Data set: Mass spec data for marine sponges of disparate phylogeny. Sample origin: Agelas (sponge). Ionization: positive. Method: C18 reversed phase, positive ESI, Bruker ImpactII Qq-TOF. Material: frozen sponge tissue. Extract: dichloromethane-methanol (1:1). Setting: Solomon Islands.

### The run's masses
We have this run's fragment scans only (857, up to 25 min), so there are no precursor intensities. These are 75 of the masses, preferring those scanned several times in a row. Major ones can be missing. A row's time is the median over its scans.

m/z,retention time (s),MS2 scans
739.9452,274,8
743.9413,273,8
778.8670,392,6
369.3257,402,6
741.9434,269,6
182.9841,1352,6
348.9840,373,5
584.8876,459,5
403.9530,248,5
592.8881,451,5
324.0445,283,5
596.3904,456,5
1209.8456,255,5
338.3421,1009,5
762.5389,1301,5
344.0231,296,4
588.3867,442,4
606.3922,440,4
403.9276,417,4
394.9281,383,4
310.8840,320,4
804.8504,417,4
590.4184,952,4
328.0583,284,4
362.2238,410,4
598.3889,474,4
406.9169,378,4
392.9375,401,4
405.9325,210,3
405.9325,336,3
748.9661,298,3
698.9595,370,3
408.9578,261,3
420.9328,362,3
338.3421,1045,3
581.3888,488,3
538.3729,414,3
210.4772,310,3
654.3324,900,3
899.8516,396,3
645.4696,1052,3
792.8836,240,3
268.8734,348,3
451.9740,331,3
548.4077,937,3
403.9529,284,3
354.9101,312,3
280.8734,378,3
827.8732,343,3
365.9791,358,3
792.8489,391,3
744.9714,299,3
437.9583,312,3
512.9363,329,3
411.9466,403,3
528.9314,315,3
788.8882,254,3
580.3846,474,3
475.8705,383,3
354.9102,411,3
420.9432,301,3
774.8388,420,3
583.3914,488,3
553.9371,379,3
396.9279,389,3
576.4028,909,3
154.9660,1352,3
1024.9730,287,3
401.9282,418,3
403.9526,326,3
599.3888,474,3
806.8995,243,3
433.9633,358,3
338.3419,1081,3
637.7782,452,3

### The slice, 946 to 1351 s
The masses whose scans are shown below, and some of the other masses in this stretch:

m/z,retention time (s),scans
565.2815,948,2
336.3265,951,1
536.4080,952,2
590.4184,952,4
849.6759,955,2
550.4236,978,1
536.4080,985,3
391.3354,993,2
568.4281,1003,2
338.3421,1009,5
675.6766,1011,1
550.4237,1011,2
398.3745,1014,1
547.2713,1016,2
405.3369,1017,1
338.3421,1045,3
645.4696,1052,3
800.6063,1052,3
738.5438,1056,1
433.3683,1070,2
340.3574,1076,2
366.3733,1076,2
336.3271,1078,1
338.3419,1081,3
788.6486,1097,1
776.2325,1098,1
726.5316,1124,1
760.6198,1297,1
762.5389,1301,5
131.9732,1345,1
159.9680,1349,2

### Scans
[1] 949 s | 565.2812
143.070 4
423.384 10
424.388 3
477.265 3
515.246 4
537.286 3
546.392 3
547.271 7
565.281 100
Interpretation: Best ion formula, uncertain: C34H37N4O4+. A better scan would help confirm this.
Structure candidates for C34H36N4O4 [M+H]+, most likely first: C=CC1=C(C)C2=NC1=Cc1[nH]c(c(=CC)c1C)=Cc1[nH]c(c(CCC(=O)O)c1C)C=c1[nH]c(c(C)c1CCC(=O)O)=C2 12%; C=Cc1c(C)c2[nH]c1=Cc1[nH]c(c(=CC)c1C)=Cc1[nH]c(c(CCC(=O)O)c1C)C=C1N=C(C=2)C(C)=C1CCC(=O)O 5%; C=Cc1c2[nH]c(c1C)Cc1[nH]c(c(C)c1C=C)C=C1N=C(C=c3[nH]c(c(C)c3CCC(=O)O)=C2)C(CCC(=O)O)=C1C 3%; something else 80%

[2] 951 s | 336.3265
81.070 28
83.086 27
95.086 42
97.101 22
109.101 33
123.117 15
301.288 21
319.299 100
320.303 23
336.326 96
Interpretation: A weak lead: FA 22:2 amide, C22H41NO, [M+H]+.

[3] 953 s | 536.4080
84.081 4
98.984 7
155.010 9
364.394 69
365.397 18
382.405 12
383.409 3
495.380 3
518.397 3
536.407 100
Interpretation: A weak lead: LPE O-23:1, C28H58NO6P, [M+H]+.

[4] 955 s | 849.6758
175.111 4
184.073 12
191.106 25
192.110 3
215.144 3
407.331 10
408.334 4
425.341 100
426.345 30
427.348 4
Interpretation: Best ion formula, uncertain: C58H89O4+. Class: Steroids and steroid derivatives.

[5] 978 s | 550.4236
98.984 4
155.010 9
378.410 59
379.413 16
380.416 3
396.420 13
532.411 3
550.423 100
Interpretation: C29H61NO6P+; most likely C29H60NO6P as [M+H]+. No structure assigned. Class: Glycerophospholipids.

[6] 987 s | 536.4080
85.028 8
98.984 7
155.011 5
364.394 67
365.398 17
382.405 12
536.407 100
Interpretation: A weak lead: LPE O-23:1, C28H58NO6P, [M+H]+.

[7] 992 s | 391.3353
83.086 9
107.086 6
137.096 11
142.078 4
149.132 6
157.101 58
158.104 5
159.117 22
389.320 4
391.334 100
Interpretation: Best ion formula, uncertain: C29H43+. This ion alone may not settle the call.

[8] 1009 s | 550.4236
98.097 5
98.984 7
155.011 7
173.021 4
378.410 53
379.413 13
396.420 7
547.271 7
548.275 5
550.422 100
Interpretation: C29H61NO6P+; most likely C29H60NO6P as [M+H]+. No structure assigned. Class: Glycerophospholipids.

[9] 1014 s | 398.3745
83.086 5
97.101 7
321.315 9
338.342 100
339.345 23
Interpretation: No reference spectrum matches. Candidate ion formulas, none certain: C23H48N3O2+ 0.52. The first would be C23H47N3O2 as [M+H]+. Low-mass fragments fit 97.101 C7H13+, 83.086 C6H11+.

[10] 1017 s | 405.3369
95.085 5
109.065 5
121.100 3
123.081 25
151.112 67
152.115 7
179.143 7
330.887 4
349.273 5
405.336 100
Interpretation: Precursor ion composition C26H45O3+; no structure assigned.

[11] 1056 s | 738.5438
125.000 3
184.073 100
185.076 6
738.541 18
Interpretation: C42H77NO7P+; most likely C42H76NO7P as [M+H]+. No structure assigned. Class: Glycerophospholipids.

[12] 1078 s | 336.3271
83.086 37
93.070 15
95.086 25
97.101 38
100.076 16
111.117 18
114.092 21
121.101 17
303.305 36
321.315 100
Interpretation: The ion is C22H42NO+.

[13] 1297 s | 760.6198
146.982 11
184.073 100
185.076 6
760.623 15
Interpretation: C43H87NO7P+; most likely C43H86NO7P as [M+H]+. No structure assigned. Class: Glycerophospholipids.

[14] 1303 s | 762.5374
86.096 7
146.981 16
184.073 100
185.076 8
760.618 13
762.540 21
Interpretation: C44H77NO7P+; most likely C44H76NO7P as [M+H]+. No structure assigned. Class: Glycerophospholipids.

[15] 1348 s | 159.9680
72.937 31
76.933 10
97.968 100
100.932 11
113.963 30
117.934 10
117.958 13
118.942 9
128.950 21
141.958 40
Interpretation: Likely inorganic or metal-containing ion.

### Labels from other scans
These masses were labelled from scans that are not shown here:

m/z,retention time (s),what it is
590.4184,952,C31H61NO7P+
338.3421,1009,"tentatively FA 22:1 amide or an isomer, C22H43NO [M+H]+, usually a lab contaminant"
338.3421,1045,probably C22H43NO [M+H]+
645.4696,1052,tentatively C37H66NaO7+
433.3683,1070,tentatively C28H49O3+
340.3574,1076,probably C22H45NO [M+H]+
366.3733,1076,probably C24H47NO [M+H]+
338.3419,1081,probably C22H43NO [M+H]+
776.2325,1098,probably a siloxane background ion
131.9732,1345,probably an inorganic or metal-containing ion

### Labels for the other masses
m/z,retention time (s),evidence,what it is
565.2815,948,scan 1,tentatively C34H37N4O4+
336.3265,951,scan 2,"tentatively FA 22:2 amide, C22H41NO [M+H]+, usually a lab contaminant"
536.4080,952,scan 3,"tentatively LPE O-23:1, C28H58NO6P [M+H]+"
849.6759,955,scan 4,tentatively C58H89O4+
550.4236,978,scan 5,probably C29H60NO6P [M+H]+
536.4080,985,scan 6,"tentatively LPE O-23:1, C28H58NO6P [M+H]+"
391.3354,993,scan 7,tentatively C29H43+
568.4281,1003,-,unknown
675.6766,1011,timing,"probably [2M+H]+ of the molecule that gives 338.3421 (tentatively FA 22:1 amide or an isomer), usually a lab contaminant"
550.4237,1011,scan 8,probably C29H60NO6P [M+H]+
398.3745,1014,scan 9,unknown
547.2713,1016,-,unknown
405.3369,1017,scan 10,C26H45O3+
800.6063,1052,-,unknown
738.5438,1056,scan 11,probably C42H76NO7P [M+H]+
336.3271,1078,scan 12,C22H42NO+
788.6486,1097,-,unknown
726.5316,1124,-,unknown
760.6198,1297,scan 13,probably C43H86NO7P [M+H]+
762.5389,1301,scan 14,probably C44H76NO7P [M+H]+
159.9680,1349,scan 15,probably an inorganic or metal-containing ion

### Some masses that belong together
- At 1009 s, 2 masses probably come from one molecule, tentatively FA 22:1 amide or an isomer (C22H43NO), usually a lab contaminant: 338.3421 [M+H]+ and 675.6766 [2M+H]+.